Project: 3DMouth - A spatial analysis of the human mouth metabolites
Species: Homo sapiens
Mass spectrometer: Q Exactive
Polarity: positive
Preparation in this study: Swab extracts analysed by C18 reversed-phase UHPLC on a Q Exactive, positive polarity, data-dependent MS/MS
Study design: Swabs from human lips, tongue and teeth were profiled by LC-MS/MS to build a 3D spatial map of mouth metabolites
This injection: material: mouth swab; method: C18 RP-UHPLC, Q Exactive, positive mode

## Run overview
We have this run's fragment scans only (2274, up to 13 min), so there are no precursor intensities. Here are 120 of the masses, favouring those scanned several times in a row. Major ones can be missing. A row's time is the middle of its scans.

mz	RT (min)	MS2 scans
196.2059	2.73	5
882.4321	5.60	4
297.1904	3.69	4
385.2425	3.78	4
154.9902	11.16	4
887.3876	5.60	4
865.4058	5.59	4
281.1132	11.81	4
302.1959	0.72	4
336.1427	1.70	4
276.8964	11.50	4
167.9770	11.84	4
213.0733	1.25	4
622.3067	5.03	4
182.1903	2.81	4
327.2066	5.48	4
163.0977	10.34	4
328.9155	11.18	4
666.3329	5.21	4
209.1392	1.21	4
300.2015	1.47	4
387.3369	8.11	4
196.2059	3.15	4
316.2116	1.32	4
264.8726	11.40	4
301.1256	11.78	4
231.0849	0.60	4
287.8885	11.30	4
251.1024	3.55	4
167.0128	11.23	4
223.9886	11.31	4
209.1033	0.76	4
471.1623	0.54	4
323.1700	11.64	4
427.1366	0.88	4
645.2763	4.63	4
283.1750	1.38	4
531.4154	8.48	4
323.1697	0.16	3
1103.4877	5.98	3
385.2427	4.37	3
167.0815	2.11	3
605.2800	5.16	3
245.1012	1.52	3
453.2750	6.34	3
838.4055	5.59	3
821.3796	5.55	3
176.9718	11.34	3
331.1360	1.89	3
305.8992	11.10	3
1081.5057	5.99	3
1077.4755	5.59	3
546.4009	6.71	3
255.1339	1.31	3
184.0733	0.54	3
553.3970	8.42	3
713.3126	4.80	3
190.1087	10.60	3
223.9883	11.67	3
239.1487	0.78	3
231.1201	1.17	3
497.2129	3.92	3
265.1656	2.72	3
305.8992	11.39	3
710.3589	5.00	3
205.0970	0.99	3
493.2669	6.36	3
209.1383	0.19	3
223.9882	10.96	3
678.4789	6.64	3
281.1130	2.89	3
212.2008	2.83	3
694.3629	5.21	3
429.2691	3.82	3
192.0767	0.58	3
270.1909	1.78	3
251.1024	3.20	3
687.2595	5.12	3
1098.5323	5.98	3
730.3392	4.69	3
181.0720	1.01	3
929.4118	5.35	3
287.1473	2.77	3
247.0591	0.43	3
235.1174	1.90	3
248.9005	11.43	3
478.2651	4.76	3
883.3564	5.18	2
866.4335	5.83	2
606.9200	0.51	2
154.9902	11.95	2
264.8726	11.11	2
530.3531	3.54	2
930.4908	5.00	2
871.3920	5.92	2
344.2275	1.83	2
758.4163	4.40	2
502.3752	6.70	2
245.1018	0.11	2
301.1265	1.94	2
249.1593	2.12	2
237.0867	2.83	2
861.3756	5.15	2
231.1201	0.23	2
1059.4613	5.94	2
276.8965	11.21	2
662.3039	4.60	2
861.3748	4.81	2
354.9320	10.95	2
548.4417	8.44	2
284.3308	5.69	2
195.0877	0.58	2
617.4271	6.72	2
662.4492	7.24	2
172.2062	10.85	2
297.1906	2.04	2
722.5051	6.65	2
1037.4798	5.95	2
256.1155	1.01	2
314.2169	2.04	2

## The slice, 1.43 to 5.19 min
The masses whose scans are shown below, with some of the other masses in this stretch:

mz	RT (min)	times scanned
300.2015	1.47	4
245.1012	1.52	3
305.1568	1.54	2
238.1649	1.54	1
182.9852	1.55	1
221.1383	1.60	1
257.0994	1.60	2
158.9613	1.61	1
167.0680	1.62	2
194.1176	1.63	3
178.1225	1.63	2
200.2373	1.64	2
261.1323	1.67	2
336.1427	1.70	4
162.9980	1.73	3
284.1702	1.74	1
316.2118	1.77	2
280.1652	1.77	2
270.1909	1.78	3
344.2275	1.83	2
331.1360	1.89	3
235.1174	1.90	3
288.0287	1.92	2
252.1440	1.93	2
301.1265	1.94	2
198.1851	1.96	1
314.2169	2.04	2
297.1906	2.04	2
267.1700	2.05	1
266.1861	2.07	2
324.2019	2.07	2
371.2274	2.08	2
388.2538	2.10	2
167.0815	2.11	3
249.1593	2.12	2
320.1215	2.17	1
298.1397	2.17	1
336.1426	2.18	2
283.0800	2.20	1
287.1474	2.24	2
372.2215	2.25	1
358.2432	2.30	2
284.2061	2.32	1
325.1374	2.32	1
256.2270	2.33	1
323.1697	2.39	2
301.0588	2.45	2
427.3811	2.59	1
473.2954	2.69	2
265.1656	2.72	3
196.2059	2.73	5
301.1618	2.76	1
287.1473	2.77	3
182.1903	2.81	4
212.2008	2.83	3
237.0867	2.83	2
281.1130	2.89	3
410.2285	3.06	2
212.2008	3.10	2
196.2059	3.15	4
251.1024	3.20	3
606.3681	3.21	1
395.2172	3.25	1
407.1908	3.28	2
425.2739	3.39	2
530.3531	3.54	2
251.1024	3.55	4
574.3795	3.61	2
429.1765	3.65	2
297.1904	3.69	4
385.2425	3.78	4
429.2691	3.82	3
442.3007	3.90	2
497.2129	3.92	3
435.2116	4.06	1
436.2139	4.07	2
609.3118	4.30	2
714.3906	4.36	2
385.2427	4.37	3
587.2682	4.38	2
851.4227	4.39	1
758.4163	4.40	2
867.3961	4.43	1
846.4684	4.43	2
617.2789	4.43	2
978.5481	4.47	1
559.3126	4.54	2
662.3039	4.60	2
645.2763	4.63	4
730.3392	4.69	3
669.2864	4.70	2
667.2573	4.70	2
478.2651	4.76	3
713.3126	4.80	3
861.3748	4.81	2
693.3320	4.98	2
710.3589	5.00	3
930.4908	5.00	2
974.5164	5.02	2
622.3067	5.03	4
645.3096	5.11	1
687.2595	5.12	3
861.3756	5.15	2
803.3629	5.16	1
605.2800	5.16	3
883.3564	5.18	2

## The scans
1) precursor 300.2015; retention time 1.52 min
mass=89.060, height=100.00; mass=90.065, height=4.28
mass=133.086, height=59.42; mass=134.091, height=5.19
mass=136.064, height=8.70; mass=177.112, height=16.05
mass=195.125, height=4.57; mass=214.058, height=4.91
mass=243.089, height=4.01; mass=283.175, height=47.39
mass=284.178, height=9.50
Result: Hexaethylene glycol, OCCOCCOCCOCCOCCOCCO; C12H26O7, [M+NH4]+. No standard was run. Class: Organooxygen compounds.
Assigned peaks:
  283.175 C12H27O7+
  89.060 C4H9O2+
Ranked candidates for C12H26O7 [M+NH4]+:
  Hexaethylene glycol, OCCOCCOCCOCCOCCOCCO (0.93)
  none of these (0.07)

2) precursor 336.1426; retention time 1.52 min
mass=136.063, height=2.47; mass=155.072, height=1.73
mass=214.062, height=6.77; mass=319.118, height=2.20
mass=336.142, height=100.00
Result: Tentative composition C16H19N5NaO2+. A better scan would help confirm this.
Assigned peaks:
  336.142 C16H19N5NaO2+ (precursor)
  319.118 C16H16N4NaO2+
  214.062 C11H8N3O2+
  136.063 C5H6N5+

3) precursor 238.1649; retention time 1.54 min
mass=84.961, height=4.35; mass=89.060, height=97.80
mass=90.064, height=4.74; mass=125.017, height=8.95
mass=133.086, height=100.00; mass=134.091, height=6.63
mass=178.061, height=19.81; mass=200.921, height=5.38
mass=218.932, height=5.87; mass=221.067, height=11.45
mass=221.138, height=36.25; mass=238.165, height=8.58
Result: Tentatively 15-Crown-5, C1COCCOCCOCCOCCO1 (C10H20O5, [M+NH4]+). Class: Organooxygen compounds.
Assigned peaks:
  238.165 C10H24NO5+ (precursor)
  221.138 C10H21O5+
  89.060 C4H9O2+
Ranked candidates:
  15-Crown-5, C1COCCOCCOCCOCCO1 as [M+NH4]+ (0.59)
  2-[2-[2-[2-(2-aminoethoxy)ethoxy]ethoxy]ethoxy]ethanol, NCCOCCOCCOCCOCCO as [M+H]+ (0.05)
  none of these (0.36)

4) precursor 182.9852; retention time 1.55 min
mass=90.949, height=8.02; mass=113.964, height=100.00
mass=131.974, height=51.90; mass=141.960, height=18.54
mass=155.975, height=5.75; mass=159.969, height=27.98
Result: Reads as inorganic or metal-containing ion.

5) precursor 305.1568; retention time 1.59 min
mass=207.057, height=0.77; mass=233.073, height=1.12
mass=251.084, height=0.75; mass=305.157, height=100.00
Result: Elutes with scan 1, and the two masses fit one molecule, C12H26O7, as [M+NH4]+ there and [M+Na]+ here. That would make the ion C12H26NaO7+.

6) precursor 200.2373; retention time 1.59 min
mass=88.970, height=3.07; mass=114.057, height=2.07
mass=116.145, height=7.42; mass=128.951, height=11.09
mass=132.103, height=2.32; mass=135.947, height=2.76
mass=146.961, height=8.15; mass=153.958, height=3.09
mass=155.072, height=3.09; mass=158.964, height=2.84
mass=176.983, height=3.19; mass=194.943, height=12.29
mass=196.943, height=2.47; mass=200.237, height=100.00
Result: Reads as inorganic or metal-containing ion.

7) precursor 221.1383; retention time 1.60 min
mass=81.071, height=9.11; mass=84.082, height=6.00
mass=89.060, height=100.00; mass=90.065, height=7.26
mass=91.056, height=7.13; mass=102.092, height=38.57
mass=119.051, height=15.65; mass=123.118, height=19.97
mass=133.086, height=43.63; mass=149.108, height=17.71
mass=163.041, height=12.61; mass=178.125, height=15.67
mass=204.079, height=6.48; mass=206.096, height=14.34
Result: Elutes with scan 3, and the two masses fit one molecule, C10H20O5, as [M+NH4]+ there and [M+H]+ here. So this ion is probably C10H21O5+.
Assigned peaks:
  89.060 C4H9O2+
Ranked candidates:
  15-Crown-5, C1COCCOCCOCCOCCO1 as [M+H]+ (0.24)
  pentaethylene glycol, OCCOCCOCCOCCOCCO as [M+H-H2O]+ (0.14)
  1,2,5,8,11-pentaoxacyclopentadecane, C1CCOOCCOCCOCCOC1 as [M+H]+ (0.03)
  none of these (0.59)

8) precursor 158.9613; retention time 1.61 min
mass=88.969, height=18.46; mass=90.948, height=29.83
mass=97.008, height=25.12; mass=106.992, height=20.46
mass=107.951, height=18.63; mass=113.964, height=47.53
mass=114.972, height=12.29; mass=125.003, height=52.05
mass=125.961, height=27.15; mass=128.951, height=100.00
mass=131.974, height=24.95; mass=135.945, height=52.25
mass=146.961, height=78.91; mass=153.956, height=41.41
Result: Reads as salt cluster ion.

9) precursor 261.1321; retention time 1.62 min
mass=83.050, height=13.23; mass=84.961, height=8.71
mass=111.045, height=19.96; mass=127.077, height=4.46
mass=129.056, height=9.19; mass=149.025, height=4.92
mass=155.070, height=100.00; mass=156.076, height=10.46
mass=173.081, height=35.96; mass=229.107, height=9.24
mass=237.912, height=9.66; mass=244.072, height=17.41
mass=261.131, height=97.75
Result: Probably not a sample metabolite as such: magnesium adduct ion, MgC12H19N3O2+.

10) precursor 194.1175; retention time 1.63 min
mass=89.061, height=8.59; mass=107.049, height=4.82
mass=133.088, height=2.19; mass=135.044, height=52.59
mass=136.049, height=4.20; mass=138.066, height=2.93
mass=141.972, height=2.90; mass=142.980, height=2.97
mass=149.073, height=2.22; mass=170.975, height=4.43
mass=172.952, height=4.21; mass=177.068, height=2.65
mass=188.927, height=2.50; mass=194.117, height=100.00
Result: The ion is C11H16NO2+. A better scan would help confirm this.
Assigned peaks:
  194.117 C11H16NO2+ (precursor)
  135.044 C8H7O2+
  107.049 C7H7O+

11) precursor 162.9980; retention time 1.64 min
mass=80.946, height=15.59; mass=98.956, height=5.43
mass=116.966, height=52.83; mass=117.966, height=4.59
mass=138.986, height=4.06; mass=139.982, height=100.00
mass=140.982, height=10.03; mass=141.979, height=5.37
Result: Reads as inorganic or metal-containing ion.

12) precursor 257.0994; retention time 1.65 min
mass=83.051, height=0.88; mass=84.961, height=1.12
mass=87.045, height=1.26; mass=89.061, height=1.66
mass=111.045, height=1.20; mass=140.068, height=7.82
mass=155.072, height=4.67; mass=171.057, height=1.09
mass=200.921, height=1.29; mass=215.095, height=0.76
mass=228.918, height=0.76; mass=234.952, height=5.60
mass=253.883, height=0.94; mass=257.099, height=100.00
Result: The ion is C10H18NaO6+. This ion alone may not settle the call.

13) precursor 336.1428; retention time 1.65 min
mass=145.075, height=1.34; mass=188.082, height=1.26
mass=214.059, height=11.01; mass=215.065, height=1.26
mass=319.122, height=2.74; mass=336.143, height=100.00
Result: C16H19N5NaO2+; most likely C16H19N5O2 as [M+Na]+. No structure assigned.
Assigned peaks:
  336.143 C16H19N5NaO2+ (precursor)
  214.059 C9H9N3NaO2+
  188.082 C10H10N3O+

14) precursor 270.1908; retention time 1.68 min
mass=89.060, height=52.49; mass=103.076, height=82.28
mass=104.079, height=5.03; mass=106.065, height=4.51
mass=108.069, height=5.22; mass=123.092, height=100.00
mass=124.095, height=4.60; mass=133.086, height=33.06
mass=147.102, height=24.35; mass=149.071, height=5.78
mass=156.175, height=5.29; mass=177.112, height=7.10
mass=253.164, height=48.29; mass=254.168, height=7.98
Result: The ion is C11H28NO6+. Class: Organooxygen compounds.
Assigned peaks:
  253.164 C11H25O6+
  177.112 C8H17O4+
  156.175 C10H22N+
  147.102 C7H15O3+
  103.076 C5H11O2+
  89.060 C4H9O2+

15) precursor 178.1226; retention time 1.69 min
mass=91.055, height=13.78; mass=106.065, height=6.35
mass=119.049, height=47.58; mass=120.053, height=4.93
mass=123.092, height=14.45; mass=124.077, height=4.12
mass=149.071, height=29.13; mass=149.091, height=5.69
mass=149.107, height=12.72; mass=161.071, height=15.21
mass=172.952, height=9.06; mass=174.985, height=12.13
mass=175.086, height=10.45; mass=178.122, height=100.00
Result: Tentative composition C11H16NO+.

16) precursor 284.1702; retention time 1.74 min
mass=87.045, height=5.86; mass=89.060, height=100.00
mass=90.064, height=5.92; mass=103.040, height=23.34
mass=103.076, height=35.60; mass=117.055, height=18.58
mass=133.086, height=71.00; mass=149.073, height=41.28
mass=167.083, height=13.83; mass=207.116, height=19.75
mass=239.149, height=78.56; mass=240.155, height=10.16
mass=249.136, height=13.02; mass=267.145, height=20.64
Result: C11H26NO7+; most likely C11H22O7 as [M+NH4]+. No structure assigned.
Assigned peaks:
  267.145 C11H23O7+
  239.149 C10H23O6+
  117.055 C5H9O3+
  103.076 C5H11O2+
  89.060 C4H9O2+
  87.045 C4H7O2+
Ranked candidates for C11H22O7 [M+NH4]+:
  O=COCCOCCOCCOCCOCCO (in silico) (0.18)
  none of these (0.82)

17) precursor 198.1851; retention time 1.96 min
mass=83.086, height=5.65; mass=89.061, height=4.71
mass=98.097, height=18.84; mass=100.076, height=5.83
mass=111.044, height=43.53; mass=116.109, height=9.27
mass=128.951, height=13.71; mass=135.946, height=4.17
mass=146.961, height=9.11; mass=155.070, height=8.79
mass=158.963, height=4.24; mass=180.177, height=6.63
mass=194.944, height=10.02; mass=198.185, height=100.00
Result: C12H24NO+; most likely C12H23NO as [M+H]+. No structure assigned.

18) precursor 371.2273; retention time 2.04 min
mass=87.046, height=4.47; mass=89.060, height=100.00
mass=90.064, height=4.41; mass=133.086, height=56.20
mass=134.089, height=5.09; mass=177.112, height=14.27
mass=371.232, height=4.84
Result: The ion is C16H35O9+. Class: Organooxygen compounds.
Assigned peaks:
  371.232 C16H35O9+ (precursor)
  177.112 C8H17O4+
  89.060 C4H9O2+

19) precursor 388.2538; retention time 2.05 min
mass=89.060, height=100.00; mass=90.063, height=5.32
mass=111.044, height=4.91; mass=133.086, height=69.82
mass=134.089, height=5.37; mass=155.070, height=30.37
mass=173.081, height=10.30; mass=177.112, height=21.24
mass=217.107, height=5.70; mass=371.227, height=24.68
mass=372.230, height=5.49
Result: Tentatively Octaethylene glycol, OCCOCCOCCOCCOCCOCCOCCOCCO (C16H34O9, [M+NH4]+). Class: Organooxygen compounds.
Assigned peaks:
  371.227 C16H35O9+
  177.112 C8H17O4+
  111.044 C6H7O2+
  89.060 C4H9O2+
Ranked candidates for C16H34O9 [M+NH4]+:
  Octaethylene glycol, OCCOCCOCCOCCOCCOCCOCCOCCO (0.54)
  none of these (0.46)

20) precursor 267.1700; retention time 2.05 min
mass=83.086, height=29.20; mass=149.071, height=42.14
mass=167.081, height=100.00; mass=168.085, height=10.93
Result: Tentative composition C14H23N2O3+.
Assigned peaks:
  167.081 C8H11N2O2+
  149.071 C8H9N2O+
  83.086 C6H11+

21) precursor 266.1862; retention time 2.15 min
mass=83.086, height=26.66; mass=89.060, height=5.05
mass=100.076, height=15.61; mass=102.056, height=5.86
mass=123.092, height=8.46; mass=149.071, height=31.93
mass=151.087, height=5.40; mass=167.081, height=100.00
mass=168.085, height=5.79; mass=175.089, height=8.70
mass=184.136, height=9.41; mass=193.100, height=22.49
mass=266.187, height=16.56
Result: The ion is C14H24N3O2+. Class: Benzene and substituted derivatives.
Assigned peaks:
  266.187 C14H24N3O2+ (precursor)
  167.081 C8H11N2O2+
  151.087 C8H11N2O+
  149.071 C8H9N2O+
  123.092 C7H11N2+
  100.076 C5H10NO+
  83.086 C6H11+

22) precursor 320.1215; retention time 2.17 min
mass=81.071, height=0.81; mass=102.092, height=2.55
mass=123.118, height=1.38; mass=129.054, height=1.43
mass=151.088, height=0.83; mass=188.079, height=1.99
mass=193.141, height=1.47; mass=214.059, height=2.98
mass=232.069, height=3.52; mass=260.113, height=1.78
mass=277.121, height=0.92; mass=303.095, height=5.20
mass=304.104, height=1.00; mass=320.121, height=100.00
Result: C13H19N3NaO5+; most likely C13H19N3O5 as [M+Na]+. No structure assigned. Class: Benzene and substituted derivatives.
Assigned peaks:
  320.121 C13H19N3NaO5+ (precursor)
  304.104 C13H17N2NaO5+•
  303.095 C13H16N2NaO5+
  260.113 C12H17N2NaO3+•
  232.069 C9H11N3NaO3+
  214.059 C9H9N3NaO2+
  188.079 C8H11N3NaO+
  102.092 C5H12NO+

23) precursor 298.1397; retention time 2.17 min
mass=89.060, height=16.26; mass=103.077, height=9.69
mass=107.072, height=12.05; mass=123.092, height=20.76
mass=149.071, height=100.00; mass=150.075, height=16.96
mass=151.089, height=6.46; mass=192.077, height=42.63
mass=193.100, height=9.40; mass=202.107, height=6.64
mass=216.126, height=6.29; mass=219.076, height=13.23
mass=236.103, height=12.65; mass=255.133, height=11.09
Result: Appears at about the same time as scan 22, and the two masses fit one molecule, C13H19N3O5, as [M+Na]+ there and [M+H]+ here. The ion is then C13H20N3O5+.
Assigned peaks:
  255.133 C12H19N2O4+
  236.103 C11H14N3O3+
  219.076 C11H11N2O3+
  202.107 C9H16NO4+
  192.077 C9H10N3O2+
  149.071 C8H9N2O+
  123.092 C7H11N2+
  89.060 C4H9O2+

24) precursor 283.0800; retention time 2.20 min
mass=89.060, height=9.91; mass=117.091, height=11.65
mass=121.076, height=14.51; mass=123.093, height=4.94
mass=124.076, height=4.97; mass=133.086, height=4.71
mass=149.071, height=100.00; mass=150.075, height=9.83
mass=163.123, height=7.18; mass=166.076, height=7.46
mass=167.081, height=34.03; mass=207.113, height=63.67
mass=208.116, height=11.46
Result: The ion is C12H12N4NaO3+. This ion alone may not settle the call.
Assigned peaks:
  167.081 C8H11N2O2+
  149.071 C8H9N2O+
  124.076 C7H10NO+
  121.076 C7H9N2+

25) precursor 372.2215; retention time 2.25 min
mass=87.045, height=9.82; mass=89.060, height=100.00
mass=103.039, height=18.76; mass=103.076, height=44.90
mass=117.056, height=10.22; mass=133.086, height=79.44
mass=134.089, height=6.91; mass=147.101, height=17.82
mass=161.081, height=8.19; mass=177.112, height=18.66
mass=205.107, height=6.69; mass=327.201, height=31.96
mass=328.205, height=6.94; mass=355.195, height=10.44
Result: C15H34NO9+; most likely C15H30O9 as [M+NH4]+. No structure assigned. Class: Carboxylic acids and derivatives.
Assigned peaks:
  327.201 C14H31O8+
  177.112 C8H17O4+
  161.081 C7H13O4+
  147.101 C7H15O3+
  103.076 C5H11O2+
  103.039 C4H7O3+
  89.060 C4H9O2+
  87.045 C4H7O2+
Ranked candidates for C15H30O9 [M+NH4]+:
  O=C(O)CCOCCOCCOCCOCCOCCOCCO (0.43)
  COC(=O)COCCOCCOCCOCCOCCOCCO (0.09)
  none of these (0.48)

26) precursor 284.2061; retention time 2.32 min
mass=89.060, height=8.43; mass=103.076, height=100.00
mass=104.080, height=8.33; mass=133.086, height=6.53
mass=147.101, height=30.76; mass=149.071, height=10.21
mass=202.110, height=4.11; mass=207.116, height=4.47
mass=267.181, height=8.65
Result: [M+NH4]+ of C12H26O6, probably 2,5,8,11,14,17-Hexaoxaoctadecane, COCCOCCOCCOCCOCCOC.
Assigned peaks:
  267.181 C12H27O6+
  147.101 C7H15O3+
  103.076 C5H11O2+
  89.060 C4H9O2+
Ranked candidates for C12H26O6 [M+NH4]+:
  2,5,8,11,14,17-Hexaoxaoctadecane, COCCOCCOCCOCCOCCOC (0.81)
  none of these (0.19)

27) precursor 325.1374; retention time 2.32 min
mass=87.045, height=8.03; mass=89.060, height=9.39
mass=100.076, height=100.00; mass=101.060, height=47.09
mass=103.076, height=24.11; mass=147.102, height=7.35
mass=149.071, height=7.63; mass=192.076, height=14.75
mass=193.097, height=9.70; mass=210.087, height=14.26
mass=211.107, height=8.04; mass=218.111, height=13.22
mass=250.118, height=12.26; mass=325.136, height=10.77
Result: Small ions: 103.076 C5H11O2+, 101.060 C5H9O2+, 100.076 C5H10NO+, 89.060 C4H9O2+, 87.045 C4H7O2+. Formula: undetermined. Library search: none.

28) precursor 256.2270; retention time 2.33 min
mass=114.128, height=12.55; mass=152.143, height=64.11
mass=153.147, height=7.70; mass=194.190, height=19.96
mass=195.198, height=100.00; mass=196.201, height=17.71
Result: The ion is C15H30NO2+.
Assigned peaks:
  194.190 C13H24N+
  152.143 C10H18N+
  114.128 C7H16N+

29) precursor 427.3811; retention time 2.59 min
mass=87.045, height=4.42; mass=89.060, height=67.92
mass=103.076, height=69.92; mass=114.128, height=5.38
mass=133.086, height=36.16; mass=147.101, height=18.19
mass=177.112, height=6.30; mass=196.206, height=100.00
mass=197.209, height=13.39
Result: Small ions: 114.128 C7H16N+, 103.076 C5H11O2+, 89.060 C4H9O2+. Possible markers: 89.060 (polyethylene glycol unit). Formula: undetermined. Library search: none.

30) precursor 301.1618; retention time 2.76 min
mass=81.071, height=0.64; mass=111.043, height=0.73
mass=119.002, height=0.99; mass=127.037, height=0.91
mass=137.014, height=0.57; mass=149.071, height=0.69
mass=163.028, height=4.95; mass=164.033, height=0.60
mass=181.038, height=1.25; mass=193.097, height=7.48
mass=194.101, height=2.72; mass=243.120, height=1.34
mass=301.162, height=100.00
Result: The ion is C13H26NaO6+. This ion alone may not settle the call.

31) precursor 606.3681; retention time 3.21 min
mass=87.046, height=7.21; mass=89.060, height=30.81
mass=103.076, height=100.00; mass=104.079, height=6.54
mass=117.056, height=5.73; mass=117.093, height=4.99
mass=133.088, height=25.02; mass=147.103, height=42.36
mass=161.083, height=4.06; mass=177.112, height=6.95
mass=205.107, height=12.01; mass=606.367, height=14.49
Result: Small ions: 103.076 C5H11O2+, 89.060 C4H9O2+. Possible markers: 89.060 (polyethylene glycol unit). Formula: undetermined. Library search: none.

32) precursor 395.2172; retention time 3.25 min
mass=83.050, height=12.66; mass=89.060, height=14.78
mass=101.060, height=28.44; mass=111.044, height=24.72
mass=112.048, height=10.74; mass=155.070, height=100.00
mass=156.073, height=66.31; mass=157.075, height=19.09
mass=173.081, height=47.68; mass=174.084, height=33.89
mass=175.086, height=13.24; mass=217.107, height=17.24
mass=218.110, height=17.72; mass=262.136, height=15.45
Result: Small ions: 101.060 C5H9O2+, 89.060 C4H9O2+, 83.050 C5H7O+. Formula: undetermined. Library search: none.

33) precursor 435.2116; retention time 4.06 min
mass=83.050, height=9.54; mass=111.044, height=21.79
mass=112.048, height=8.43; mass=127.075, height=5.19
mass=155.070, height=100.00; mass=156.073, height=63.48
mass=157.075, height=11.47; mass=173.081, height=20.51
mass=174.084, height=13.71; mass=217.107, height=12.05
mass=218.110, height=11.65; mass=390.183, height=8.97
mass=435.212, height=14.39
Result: Tentative composition C20H33O10+. The selected precursor is its M+2 isotope peak.

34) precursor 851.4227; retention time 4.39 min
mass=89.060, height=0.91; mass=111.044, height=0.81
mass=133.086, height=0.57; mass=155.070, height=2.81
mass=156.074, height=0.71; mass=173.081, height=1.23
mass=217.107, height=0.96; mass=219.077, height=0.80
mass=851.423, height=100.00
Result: Small ions: 111.044 C6H7O2+, 89.060 C4H9O2+. Possible markers: 89.060 (polyethylene glycol unit). Formula: undetermined. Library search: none.

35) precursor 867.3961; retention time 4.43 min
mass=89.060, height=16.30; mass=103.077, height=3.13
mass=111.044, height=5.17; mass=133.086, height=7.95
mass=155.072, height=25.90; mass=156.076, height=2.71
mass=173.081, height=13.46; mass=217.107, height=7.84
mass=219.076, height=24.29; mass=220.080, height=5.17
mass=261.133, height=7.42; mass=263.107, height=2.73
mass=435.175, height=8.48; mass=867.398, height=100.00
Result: Small ions: 111.044 C6H7O2+, 89.060 C4H9O2+. Possible markers: 89.060 (polyethylene glycol unit). Formula: undetermined. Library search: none.

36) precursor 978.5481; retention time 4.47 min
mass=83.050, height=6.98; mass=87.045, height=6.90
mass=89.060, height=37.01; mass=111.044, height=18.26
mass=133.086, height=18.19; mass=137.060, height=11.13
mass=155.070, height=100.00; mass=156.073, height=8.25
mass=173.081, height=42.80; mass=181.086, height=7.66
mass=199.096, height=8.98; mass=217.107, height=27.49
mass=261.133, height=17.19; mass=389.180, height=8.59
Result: Small ions: 89.060 C4H9O2+, 87.045 C4H7O2+, 83.050 C5H7O+. Possible markers: 89.060 (polyethylene glycol unit). Formula: undetermined. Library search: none.

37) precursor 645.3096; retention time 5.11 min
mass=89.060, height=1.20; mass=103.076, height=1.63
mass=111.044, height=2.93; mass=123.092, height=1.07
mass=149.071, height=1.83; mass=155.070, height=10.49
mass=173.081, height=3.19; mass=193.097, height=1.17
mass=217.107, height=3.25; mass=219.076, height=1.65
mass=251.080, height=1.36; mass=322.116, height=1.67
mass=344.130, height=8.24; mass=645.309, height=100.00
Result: C29H50NaO14+; most likely C29H50O14 as [M+Na]+. No structure assigned. This ion alone may not settle the call.
Assigned peaks:
  645.309 C29H50NaO14+ (precursor)
  217.107 C10H17O5+
  111.044 C6H7O2+
  103.076 C5H11O2+
  89.060 C4H9O2+

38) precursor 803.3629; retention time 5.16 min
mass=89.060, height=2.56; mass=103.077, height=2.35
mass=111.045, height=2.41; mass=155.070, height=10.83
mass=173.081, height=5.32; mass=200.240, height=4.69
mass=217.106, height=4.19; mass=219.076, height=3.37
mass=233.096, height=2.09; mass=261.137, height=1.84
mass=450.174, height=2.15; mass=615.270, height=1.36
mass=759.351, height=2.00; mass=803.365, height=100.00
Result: Small ions: 89.060 C4H9O2+. Possible markers: 89.060 (polyethylene glycol unit). Formula: undetermined. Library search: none.

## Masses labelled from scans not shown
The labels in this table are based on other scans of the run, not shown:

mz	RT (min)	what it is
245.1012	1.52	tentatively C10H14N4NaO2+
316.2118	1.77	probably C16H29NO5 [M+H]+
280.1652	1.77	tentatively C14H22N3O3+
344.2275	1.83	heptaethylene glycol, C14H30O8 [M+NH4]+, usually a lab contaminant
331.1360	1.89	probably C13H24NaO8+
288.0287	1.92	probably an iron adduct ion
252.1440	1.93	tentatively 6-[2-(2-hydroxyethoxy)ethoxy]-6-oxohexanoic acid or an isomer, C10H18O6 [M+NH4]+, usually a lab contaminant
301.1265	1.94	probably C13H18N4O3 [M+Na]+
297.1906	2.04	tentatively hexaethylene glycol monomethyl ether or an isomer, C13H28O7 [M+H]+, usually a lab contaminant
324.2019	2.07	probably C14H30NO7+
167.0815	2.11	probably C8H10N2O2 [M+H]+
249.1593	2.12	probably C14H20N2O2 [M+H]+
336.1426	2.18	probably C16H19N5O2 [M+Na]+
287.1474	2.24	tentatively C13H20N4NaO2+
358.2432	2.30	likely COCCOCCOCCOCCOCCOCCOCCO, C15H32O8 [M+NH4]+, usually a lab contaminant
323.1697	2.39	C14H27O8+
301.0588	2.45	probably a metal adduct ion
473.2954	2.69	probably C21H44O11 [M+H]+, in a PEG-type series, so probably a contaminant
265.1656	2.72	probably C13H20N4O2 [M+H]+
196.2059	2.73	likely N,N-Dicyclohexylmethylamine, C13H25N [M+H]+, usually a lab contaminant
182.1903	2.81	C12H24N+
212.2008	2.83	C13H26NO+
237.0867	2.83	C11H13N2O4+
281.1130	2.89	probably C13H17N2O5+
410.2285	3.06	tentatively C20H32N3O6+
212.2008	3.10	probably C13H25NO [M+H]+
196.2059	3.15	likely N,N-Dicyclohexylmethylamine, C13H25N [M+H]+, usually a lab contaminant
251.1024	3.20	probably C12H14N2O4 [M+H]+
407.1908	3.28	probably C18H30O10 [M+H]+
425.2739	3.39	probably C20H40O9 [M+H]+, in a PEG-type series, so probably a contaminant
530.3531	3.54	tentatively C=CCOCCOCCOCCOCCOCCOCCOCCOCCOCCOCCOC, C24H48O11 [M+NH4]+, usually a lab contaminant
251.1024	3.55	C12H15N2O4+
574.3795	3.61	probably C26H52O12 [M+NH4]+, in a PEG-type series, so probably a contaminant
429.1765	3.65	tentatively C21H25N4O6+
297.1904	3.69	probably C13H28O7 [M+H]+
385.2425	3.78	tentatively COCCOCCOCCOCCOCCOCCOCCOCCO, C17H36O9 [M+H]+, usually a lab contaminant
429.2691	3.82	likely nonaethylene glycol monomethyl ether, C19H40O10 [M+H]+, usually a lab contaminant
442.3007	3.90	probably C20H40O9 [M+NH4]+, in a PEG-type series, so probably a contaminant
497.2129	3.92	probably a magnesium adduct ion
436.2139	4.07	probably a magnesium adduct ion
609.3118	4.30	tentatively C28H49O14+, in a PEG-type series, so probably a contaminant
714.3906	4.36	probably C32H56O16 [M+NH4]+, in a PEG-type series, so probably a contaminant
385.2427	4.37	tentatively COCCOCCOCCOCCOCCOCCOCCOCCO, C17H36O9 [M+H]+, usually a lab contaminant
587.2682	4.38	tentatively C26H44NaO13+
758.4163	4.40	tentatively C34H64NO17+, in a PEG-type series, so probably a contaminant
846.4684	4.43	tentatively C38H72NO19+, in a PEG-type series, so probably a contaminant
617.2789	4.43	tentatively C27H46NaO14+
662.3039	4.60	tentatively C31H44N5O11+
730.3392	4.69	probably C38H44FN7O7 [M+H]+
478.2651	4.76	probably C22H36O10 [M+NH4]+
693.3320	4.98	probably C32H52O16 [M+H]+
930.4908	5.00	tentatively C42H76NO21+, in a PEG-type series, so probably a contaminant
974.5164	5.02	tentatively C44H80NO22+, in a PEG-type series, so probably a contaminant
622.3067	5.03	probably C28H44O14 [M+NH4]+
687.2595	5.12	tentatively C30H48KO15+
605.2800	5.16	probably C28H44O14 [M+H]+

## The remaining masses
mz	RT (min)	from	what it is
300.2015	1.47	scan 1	Hexaethylene glycol, C12H26O7 [M+NH4]+, usually a lab contaminant
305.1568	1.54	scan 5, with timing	probably [M+Na]+ of the molecule that gives 300.2015 (Hexaethylene glycol), usually a lab contaminant
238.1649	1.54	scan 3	tentatively 15-Crown-5, C10H20O5 [M+NH4]+, usually a lab contaminant
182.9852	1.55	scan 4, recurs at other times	probably an inorganic or metal-containing ion (perhaps background, or a peak's tail)
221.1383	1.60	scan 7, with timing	probably [M+H]+ of the molecule that gives 238.1649 (tentatively 15-Crown-5), usually a lab contaminant
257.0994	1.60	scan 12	probably C10H18NaO6+
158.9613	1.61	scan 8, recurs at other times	probably a salt cluster ion (perhaps background, or a peak's tail)
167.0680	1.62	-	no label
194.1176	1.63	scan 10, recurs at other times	probably C11H16NO2+ (perhaps background, or a peak's tail)
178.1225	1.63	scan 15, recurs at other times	tentatively C11H16NO+ (perhaps background, or a peak's tail)
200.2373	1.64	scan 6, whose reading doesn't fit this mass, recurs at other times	no label (perhaps background, or a peak's tail)
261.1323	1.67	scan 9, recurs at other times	probably a magnesium adduct ion (perhaps background, or a peak's tail)
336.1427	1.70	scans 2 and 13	probably C16H19N5O2 [M+Na]+
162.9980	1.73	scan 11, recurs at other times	probably an inorganic or metal-containing ion (perhaps background, or a peak's tail)
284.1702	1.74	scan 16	probably C11H22O7 [M+NH4]+
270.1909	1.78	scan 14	C11H28NO6+, in a PEG-type series, so probably a contaminant
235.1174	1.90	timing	probably [M+H]+ of the molecule that gives 252.1440 (C10H18O6), usually a lab contaminant
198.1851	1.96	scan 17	probably C12H23NO [M+H]+
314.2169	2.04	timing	probably [M+NH4]+ of the molecule that gives 297.1906 (tentatively hexaethylene glycol monomethyl ether or an isomer), usually a lab contaminant
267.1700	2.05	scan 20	tentatively C14H23N2O3+
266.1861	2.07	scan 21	C14H24N3O2+
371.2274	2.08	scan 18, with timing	probably [M+H]+ of the molecule that gives 388.2538 (tentatively Octaethylene glycol), usually a lab contaminant
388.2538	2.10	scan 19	tentatively Octaethylene glycol, C16H34O9 [M+NH4]+, usually a lab contaminant
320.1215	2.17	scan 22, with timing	probably [M+Na]+ of the molecule that gives 298.1397 (C13H19N3O5)
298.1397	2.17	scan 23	probably C13H19N3O5 [M+H]+
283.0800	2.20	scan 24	probably C12H12N4NaO3+
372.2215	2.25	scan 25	probably C15H30O9 [M+NH4]+
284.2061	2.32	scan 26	likely 2,5,8,11,14,17-Hexaoxaoctadecane, C12H26O6 [M+NH4]+, usually a lab contaminant
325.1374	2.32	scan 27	no label
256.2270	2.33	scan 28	C15H30NO2+
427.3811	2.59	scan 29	no label
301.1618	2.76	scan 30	probably C13H26NaO6+
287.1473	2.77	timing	probably [M+Na]+ of the molecule that gives 265.1656 (C13H20N4O2)
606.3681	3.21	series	likely a PEG-type polymer or detergent, one of a series with steps of C2H4O
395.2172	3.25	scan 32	no label
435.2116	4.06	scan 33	perhaps an isotope peak of C20H33O10+
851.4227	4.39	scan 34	no label
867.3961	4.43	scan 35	no label
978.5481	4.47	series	likely a PEG-type polymer or detergent, one of a series with steps of C2H4O
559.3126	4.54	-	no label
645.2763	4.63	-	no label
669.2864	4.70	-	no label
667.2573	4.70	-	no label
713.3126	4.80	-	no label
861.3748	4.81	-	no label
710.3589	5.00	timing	probably [M+NH4]+ of the molecule that gives 693.3320 (C32H52O16)
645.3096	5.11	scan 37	probably C29H50O14 [M+Na]+
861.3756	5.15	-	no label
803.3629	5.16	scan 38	no label
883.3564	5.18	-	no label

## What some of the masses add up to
- At 1.47 min, 2 masses probably come from one molecule, Hexaethylene glycol (C12H26O7), usually a lab contaminant: 300.2015 [M+NH4]+ and 305.1568 [M+Na]+.
- At 1.54 min, 2 masses probably come from one molecule, tentatively 15-Crown-5 (C10H20O5), usually a lab contaminant: 238.1649 [M+NH4]+ and 221.1383 [M+H]+.
- At 1.93 min, 2 masses probably come from one molecule, tentatively 6-[2-(2-hydroxyethoxy)ethoxy]-6-oxohexanoic acid or an isomer (C10H18O6), usually a lab contaminant: 252.1440 [M+NH4]+ and 235.1174 [M+H]+.
- At 2.04 min, 2 masses probably come from one molecule, tentatively hexaethylene glycol monomethyl ether or an isomer (C13H28O7), usually a lab contaminant: 297.1906 [M+H]+ and 314.2169 [M+NH4]+.
- At 2.10 min, 2 masses probably come from one molecule, tentatively Octaethylene glycol (C16H34O9), usually a lab contaminant: 388.2538 [M+NH4]+ and 371.2274 [M+H]+.
- At 2.17 min, 2 masses probably come from one molecule, C13H19N3O5: 298.1397 [M+H]+ and 320.1215 [M+Na]+.
- At 2.72 min, 2 masses probably come from one molecule, C13H20N4O2: 265.1656 [M+H]+ and 287.1473 [M+Na]+.
- At 4.98 min, 2 masses probably come from one molecule, C32H52O16: 693.3320 [M+H]+ and 710.3589 [M+NH4]+.